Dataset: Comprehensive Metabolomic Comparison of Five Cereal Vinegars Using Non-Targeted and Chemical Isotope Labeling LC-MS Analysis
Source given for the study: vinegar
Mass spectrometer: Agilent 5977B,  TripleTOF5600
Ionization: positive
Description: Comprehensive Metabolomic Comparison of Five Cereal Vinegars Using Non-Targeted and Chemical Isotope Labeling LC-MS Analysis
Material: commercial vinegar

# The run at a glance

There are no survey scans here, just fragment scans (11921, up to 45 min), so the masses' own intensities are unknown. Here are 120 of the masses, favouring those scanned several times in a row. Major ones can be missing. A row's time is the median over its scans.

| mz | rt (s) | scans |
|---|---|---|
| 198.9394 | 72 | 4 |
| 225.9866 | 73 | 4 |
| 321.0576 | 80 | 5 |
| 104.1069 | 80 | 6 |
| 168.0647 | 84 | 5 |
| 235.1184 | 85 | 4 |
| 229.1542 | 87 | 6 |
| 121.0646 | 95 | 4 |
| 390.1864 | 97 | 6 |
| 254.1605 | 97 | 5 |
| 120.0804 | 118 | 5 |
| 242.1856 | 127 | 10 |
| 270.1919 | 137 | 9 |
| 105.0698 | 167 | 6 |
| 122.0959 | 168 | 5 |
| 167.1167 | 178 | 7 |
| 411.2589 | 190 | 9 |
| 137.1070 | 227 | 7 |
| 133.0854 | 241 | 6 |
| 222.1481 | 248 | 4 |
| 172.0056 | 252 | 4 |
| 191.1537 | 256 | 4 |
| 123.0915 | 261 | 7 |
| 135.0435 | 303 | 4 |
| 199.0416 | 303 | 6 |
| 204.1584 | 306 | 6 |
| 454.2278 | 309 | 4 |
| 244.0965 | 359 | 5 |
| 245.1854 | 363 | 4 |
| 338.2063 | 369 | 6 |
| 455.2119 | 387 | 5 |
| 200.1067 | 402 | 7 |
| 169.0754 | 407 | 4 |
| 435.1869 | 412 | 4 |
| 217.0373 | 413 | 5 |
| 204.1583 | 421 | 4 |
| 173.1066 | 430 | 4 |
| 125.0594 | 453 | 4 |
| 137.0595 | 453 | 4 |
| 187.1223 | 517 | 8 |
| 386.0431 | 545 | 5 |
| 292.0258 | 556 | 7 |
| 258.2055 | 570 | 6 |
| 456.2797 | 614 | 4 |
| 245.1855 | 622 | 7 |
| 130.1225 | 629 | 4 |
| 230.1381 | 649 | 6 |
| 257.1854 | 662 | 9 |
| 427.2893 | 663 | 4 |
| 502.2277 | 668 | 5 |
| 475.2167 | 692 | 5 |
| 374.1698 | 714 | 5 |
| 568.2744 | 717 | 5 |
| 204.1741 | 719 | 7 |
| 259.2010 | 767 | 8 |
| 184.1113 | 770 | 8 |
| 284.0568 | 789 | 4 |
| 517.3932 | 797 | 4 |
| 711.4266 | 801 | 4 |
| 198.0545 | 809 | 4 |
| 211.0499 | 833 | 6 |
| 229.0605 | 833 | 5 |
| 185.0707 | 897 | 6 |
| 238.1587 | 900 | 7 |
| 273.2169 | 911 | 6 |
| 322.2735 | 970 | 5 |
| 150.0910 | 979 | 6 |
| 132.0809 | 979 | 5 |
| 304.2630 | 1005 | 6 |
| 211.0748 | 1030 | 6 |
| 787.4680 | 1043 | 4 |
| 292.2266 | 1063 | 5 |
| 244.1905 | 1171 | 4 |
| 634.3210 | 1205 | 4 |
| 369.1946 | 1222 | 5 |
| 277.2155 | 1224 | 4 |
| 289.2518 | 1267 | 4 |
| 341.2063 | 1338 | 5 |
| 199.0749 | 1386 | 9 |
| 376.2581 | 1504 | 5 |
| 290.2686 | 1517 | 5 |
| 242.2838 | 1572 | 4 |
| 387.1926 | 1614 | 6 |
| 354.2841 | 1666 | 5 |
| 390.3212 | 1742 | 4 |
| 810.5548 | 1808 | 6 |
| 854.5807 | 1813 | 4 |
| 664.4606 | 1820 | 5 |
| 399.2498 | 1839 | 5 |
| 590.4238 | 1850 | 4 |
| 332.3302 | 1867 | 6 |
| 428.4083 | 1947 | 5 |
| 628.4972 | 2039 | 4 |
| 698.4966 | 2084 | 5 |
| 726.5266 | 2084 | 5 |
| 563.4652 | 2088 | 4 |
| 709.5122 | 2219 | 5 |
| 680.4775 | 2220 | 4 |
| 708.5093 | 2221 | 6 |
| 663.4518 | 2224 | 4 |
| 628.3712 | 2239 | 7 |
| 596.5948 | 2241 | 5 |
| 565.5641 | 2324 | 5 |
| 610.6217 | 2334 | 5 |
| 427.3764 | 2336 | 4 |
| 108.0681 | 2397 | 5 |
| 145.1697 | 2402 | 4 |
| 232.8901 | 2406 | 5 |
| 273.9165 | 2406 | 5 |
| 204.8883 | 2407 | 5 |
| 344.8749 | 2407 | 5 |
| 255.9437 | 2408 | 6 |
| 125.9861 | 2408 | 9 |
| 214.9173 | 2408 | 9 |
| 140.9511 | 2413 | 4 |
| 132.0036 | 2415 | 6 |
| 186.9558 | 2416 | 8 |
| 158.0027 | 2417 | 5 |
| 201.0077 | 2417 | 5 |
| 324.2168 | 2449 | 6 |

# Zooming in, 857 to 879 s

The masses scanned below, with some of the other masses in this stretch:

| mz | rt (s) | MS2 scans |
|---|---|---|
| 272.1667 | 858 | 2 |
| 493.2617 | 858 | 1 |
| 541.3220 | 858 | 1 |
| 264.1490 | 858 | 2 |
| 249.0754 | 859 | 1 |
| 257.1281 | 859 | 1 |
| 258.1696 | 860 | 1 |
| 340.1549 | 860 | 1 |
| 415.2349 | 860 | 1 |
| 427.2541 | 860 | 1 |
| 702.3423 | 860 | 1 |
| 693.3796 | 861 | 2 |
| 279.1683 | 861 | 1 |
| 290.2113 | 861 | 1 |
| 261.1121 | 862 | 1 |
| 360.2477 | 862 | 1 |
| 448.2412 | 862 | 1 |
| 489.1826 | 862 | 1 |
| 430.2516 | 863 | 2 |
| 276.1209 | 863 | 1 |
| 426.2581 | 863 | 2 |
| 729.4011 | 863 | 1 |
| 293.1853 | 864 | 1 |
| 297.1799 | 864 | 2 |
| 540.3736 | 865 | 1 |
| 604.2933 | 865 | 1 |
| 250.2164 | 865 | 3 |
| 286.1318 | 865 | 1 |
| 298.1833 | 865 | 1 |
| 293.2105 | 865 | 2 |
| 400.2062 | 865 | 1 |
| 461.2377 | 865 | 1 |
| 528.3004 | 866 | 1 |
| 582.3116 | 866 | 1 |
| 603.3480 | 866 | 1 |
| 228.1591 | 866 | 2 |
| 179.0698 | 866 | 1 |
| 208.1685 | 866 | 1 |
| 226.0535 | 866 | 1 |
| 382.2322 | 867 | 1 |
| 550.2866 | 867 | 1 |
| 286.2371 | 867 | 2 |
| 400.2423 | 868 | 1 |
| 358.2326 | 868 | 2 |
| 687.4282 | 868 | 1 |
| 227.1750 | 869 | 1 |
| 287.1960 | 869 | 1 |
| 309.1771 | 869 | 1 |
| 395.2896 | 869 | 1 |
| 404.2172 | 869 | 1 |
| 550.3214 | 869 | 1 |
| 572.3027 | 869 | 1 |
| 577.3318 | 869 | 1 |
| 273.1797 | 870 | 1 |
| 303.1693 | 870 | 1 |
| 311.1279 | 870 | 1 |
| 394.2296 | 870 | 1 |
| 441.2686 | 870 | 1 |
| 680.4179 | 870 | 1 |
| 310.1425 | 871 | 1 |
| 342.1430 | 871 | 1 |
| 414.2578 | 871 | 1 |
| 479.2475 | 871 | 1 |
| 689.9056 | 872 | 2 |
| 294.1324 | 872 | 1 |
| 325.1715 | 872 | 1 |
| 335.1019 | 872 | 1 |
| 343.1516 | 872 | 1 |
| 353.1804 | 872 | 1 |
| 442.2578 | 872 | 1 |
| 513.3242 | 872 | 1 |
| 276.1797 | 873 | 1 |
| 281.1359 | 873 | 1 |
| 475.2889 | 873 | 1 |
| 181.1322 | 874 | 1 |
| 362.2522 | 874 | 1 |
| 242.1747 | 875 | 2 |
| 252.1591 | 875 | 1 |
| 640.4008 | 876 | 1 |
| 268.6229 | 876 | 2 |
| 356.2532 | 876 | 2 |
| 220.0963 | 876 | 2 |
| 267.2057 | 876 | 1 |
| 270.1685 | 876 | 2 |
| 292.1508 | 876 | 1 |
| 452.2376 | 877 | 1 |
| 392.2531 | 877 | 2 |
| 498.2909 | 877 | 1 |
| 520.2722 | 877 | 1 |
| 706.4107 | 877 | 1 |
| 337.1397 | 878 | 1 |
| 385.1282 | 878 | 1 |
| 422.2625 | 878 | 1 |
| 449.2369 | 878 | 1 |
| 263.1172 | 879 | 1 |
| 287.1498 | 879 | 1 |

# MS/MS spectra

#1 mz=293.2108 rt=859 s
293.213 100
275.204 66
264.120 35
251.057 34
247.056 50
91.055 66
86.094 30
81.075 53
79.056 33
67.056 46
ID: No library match. No confident formula. Small ions: 91.055 C7H7+.

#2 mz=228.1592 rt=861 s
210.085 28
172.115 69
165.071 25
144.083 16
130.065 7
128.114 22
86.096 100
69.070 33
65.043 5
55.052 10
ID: Ion formula probably C12H22NO3+.

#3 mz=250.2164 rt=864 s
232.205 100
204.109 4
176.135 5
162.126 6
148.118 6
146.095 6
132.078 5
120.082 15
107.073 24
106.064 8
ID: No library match. Ranked ion formulas (unconfirmed): C16H28NO+, score 0.90. The first would be C16H27NO as [M+H]+.

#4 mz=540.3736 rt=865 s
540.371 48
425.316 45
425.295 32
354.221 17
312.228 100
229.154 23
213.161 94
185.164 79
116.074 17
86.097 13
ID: Likely formula C27H49N5O6 ([M+H]+, ion C27H50N5O6+). Estimated probability 0.98.
Peak assignments: m/z 540.371 C27H50N5O6+ (precursor); m/z 312.228 C16H30N3O3+; m/z 229.154 C11H21N2O3+; m/z 213.161 C11H21N2O2+; m/z 185.164 C10H21N2O+; m/z 86.097 C5H12N+

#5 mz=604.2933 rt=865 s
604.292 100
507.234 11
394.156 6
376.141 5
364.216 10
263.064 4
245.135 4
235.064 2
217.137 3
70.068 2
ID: Likely formula C27H43N5O9 ([M+Na]+, ion C27H43N5NaO9+). Another ion of the same compound would help confirm this. Estimated probability 0.82.
Peak assignments: m/z 604.292 C27H43N5NaO9+ (precursor); m/z 376.141 C19H22NO7+; m/z 364.216 C12H31N5NaO6+; m/z 235.064 C4H12N4NaO6+

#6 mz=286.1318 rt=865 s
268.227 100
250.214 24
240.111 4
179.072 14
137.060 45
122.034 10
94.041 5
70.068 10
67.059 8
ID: Ion formula probably C17H17N3Na+. Another ion of the same compound would help confirm this. Much of the strong signal is not assigned to this ion.

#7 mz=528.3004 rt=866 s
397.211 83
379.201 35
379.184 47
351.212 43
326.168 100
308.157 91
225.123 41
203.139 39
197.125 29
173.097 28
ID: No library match. No confident formula.

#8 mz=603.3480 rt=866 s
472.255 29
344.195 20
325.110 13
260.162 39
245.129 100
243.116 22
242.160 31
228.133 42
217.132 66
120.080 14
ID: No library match. No confident formula.

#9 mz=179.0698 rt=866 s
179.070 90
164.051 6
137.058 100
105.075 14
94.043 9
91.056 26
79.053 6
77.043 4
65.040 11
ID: Ion formula C10H11O3+; adduct and structure open. This scan alone may not settle the call.

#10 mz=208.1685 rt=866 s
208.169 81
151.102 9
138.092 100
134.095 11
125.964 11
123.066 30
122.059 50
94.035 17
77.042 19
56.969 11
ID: Likely formula C13H21NO ([M+H]+, ion C13H22NO+). Estimated probability 0.81.
Peak assignments: m/z 208.169 C13H22NO+ (precursor); m/z 138.092 C8H12NO+ (C5H10 lost); m/z 122.059 C7H8NO+ (C6H14 lost)

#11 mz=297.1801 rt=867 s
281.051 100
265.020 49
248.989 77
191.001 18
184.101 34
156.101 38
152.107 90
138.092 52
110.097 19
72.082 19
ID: Ion formula probably C15H25N2O4+.

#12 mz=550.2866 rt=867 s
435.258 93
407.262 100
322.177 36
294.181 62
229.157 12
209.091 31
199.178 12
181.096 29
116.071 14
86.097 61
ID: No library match. No confident formula. Small ions: 116.071 C5H10NO2+, 86.097 C5H12N+.

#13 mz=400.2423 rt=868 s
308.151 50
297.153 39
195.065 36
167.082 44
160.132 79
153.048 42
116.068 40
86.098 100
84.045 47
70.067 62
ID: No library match. No confident formula. Small ions: 84.045 C4H6NO+.

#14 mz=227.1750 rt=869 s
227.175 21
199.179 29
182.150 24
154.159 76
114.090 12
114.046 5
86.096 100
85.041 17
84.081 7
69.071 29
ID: Likely formula C12H22N2O2 ([M+H]+, ion C12H23N2O2+). Estimated probability 0.95.
Chance of each structure for C12H22N2O2 [M+H]+: Cyclo(L-leucyl-leucyl), CC(C)CC1NC(=O)C(CC(C)C)NC1=O 0.51; Cyclo-(Leu-Ile), CCC(C)C1N=C(O)C(CC(C)C)N=C1O 0.04; other 0.45
Peak assignments: m/z 227.175 C12H23N2O2+ (precursor); m/z 199.179 C11H23N2O+ (CO lost); m/z 154.159 C10H20N+ (C2H3NO2 lost); m/z 86.096 C5H12N+; m/z 85.041 C3H5N2O+; m/z 84.081 C5H10N+

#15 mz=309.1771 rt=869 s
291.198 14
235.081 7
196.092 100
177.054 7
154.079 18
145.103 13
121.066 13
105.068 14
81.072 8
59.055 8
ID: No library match. No confident formula.

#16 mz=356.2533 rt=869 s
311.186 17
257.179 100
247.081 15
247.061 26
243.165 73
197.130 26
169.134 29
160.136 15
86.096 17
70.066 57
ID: Likely formula C18H33N3O4 ([M+H]+, ion C18H34N3O4+). This scan alone may not settle the call. Estimated probability 0.89.
Peak assignments: m/z 257.179 C17H23NO+•; m/z 169.134 C9H17N2O+; m/z 86.096 C5H12N+; m/z 70.066 C4H8N+

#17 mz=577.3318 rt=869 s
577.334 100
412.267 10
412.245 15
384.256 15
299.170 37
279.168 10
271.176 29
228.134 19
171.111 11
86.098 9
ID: Likely formula C28H44N6O7 ([M+H]+, ion C28H45N6O7+). Estimated probability 0.79.
Peak assignments: m/z 577.334 C28H45N6O7+ (precursor); m/z 412.267 C22H38NO6+; m/z 412.245 C20H34N3O6+; m/z 299.170 C13H23N4O4+; m/z 271.176 C12H23N4O3+; m/z 228.134 C10H18N3O3+

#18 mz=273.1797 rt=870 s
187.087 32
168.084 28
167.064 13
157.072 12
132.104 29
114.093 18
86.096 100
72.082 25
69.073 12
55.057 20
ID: Ion formula probably C13H25N2O4+. This spectrum alone may not be enough to confirm it. Much of the strong signal is not assigned to this ion.

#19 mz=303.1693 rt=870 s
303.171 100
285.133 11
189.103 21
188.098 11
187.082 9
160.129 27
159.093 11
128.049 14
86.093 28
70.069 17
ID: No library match. No confident formula. Small ions: 128.049 C9H6N+.

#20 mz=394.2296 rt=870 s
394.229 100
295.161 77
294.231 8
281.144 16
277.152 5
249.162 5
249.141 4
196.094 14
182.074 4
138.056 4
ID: Ion formula C18H33N3NaO5+; adduct and structure open. Another ion of the same compound would help confirm this.

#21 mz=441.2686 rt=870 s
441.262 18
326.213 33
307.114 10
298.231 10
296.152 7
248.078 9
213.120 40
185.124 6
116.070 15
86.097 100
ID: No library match. No confident formula. Small ions: 116.070 C5H10NO2+, 86.097 C5H12N+.

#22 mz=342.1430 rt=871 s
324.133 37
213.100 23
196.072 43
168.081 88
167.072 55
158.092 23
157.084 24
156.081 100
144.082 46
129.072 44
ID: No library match. No confident formula. Mass differences fit H2O to 324.133, C5H7NO3 to 213.100. Small ions: 158.092 C6H12N3O2+, 156.081 C11H10N+.

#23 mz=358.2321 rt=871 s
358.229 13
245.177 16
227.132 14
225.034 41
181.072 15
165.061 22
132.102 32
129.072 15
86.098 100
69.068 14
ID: Ion formula C17H32N3O5+; adduct and structure open. Another ion of the same compound would help confirm this.

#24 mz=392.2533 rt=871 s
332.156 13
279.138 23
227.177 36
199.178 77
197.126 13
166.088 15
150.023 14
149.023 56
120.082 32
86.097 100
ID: Tentatively Phe-Leu-Ile, CCC(C)C(NC(=O)C(CC(C)C)NC(=O)C(N)Cc1ccccc1)C(=O)O or a related isomer (C21H33N3O4, [M+H]+). This scan alone may not settle the call. Estimated probability 0.51.
Peak assignments: m/z 227.177 C12H23N2O2+; m/z 149.023 C8H5O3+; m/z 86.097 C5H12N+

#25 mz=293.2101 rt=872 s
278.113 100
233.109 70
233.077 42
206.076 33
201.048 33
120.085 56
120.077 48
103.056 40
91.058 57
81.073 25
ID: Ion formula probably C18H29O3+. Much of the strong signal is not assigned to this ion.

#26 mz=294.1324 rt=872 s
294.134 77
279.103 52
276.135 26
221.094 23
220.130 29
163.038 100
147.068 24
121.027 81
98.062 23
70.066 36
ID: Likely formula C15H19NO5 ([M+H]+, ion C15H20NO5+).

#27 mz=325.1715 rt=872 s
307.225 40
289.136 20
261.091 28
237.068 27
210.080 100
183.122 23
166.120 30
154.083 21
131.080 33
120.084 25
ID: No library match. No confident formula. Small ions: 131.080 C5H11N2O2+.

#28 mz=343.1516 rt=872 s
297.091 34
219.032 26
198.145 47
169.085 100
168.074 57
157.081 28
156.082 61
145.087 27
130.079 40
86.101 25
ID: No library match. No confident formula. Small ions: 156.082 C11H10N+.

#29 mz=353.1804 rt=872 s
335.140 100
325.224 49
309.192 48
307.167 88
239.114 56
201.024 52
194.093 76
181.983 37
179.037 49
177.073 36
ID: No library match. No confident formula. Mass differences fit CO2 to 309.192.

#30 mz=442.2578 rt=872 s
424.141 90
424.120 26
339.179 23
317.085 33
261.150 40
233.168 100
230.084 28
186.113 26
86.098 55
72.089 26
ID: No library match. No confident formula. Small ions: 86.098 C5H12N+.

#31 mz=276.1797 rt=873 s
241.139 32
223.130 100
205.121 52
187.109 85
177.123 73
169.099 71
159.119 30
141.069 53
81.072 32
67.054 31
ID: Ion formula probably C13H26NO5+. Much of the strong signal is not assigned to this ion.

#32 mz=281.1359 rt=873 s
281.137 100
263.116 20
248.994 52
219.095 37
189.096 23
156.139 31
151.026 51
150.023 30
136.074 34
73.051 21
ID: Ion formula probably C13H22NaO5+. Another ion of the same compound would help confirm this.

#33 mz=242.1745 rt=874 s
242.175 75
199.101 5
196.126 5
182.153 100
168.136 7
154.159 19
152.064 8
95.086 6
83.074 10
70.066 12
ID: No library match. No confident formula. Small ions: 154.159 C10H20N+, 95.086 C7H11+, 70.066 C4H8N+.

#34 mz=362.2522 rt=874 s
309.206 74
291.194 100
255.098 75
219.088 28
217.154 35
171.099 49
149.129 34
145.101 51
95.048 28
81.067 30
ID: Ion formula probably C18H36NO6+. This scan alone may not settle the call.

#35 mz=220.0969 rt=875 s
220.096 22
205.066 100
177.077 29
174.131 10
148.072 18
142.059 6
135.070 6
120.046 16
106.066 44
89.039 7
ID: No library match. No confident formula. Small ions: 106.066 C7H8N+, 89.039 C7H5+.

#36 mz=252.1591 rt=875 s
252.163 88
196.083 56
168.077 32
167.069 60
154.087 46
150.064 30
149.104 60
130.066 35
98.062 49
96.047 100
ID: Ion formula probably C14H22NO3+. Another ion of the same compound would help confirm this.

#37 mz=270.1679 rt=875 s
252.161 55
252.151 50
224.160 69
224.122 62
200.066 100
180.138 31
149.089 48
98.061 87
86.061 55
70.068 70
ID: Ion formula probably C14H24NO4+.

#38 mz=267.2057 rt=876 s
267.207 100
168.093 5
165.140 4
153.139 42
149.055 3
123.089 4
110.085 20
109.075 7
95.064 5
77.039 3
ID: Ion formula probably C15H27N2O2+. Estimated probability 0.68.
Peak assignments: m/z 267.207 C15H27N2O2+ (precursor); m/z 153.139 C9H17N2+; m/z 109.075 C6H9N2+; m/z 77.039 C6H5+

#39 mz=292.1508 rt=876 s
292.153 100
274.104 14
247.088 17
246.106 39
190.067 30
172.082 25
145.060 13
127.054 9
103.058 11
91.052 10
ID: Ion formula C14H23NNaO4+; adduct and structure open. Another ion of the same compound would help confirm this.

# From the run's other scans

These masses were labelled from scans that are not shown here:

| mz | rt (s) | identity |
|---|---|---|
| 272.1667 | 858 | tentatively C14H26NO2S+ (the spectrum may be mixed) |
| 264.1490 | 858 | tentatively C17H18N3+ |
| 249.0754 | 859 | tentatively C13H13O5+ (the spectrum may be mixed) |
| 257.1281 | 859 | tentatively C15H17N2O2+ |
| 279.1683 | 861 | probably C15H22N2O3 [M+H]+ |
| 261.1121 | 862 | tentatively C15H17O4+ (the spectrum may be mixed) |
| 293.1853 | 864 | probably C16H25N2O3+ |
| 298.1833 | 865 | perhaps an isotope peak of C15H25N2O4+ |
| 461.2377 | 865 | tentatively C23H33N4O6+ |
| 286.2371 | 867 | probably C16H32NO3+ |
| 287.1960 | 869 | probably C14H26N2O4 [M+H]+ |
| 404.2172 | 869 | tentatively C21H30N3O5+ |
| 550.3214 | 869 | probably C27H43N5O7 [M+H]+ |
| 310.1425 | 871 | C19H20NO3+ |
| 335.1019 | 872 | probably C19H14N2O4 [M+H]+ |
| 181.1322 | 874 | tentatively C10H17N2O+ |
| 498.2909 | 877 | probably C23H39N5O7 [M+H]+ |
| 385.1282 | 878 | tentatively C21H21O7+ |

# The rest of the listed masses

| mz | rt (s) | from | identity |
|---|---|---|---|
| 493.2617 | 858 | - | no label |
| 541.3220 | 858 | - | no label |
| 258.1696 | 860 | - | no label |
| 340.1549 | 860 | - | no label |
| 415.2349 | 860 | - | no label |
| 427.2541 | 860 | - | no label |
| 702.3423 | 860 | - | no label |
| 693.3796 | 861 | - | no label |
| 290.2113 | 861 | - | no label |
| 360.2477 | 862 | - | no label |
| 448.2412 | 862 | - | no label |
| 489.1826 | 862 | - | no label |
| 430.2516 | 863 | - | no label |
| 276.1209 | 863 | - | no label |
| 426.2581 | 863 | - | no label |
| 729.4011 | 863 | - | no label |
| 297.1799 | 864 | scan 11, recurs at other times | tentatively C15H25N2O4+ (perhaps background, or a peak's tail) |
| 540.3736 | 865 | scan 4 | probably C27H49N5O6 [M+H]+ |
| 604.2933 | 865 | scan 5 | probably C27H43N5O9 [M+Na]+ |
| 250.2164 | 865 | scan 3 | no label |
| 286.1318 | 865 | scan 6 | tentatively C17H17N3Na+ (the spectrum may be mixed) |
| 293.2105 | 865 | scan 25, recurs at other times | tentatively C18H29O3+ (the spectrum may be mixed) (perhaps background, or a peak's tail) |
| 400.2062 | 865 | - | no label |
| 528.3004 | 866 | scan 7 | no label |
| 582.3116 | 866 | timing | probably [M+H]+ of the molecule that gives 604.2933 (C27H43N5O9) |
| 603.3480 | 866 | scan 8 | no label |
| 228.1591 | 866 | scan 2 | tentatively C12H22NO3+ |
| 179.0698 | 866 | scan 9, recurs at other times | probably C10H11O3+ (perhaps background, or a peak's tail) |
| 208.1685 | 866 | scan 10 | probably C13H21NO [M+H]+ |
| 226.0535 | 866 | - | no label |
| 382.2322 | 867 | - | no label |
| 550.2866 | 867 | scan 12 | no label |
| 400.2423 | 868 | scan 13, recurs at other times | no label (perhaps background, or a peak's tail) |
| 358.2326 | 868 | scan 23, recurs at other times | probably C17H32N3O5+ (perhaps background, or a peak's tail) |
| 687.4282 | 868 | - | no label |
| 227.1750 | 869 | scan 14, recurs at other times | probably C12H22N2O2 [M+H]+ (perhaps background, or a peak's tail) |
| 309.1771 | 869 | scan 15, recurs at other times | no label (perhaps background, or a peak's tail) |
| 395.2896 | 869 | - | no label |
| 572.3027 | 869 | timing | probably [M+Na]+ of the molecule that gives 550.3214 (C27H43N5O7) |
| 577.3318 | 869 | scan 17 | probably C28H44N6O7 [M+H]+ |
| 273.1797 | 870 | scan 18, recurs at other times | tentatively C13H25N2O4+ (the spectrum may be mixed) (perhaps background, or a peak's tail) |
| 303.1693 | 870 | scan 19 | no label |
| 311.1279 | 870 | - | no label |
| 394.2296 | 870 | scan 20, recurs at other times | probably C18H33N3NaO5+ (perhaps background, or a peak's tail) |
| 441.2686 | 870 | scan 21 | no label |
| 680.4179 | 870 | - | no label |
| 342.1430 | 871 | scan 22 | no label |
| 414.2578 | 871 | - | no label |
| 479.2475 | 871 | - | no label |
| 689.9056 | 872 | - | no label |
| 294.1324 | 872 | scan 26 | probably C15H19NO5 [M+H]+ |
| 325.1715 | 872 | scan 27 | no label |
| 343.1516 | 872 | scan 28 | no label |
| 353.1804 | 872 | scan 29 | no label |
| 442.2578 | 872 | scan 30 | no label |
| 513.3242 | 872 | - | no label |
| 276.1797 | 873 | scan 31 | tentatively C13H26NO5+ (the spectrum may be mixed) |
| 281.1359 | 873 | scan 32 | tentatively C13H22NaO5+ |
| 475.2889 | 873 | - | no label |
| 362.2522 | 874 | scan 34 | tentatively C18H36NO6+ |
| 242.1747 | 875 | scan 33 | no label |
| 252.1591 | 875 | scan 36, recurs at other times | tentatively C14H22NO3+ (perhaps background, or a peak's tail) |
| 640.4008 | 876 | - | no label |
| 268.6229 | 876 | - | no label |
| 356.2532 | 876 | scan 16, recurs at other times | probably C18H33N3O4 [M+H]+ (perhaps background, or a peak's tail) |
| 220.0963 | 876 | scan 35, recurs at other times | no label (perhaps background, or a peak's tail) |
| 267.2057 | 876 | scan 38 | tentatively C15H27N2O2+ |
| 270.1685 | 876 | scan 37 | tentatively C14H24NO4+ |
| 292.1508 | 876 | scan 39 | probably C14H23NNaO4+ |
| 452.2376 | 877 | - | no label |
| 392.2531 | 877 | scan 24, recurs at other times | tentatively Phe-Leu-Ile or an isomer, C21H33N3O4 [M+H]+ (perhaps background, or a peak's tail) |
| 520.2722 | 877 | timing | probably [M+Na]+ of the molecule that gives 498.2909 (C23H39N5O7) |
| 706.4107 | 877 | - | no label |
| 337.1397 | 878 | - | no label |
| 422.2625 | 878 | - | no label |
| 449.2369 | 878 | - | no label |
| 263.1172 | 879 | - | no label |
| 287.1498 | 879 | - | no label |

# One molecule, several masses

- At 865 s, 2 masses probably come from one molecule, C27H43N5O9: 604.2933 [M+Na]+ and 582.3116 [M+H]+.
- At 869 s, 2 masses probably come from one molecule, C27H43N5O7: 550.3214 [M+H]+ and 572.3027 [M+Na]+.
- At 877 s, 2 masses probably come from one molecule, C23H39N5O7: 498.2909 [M+H]+ and 520.2722 [M+Na]+.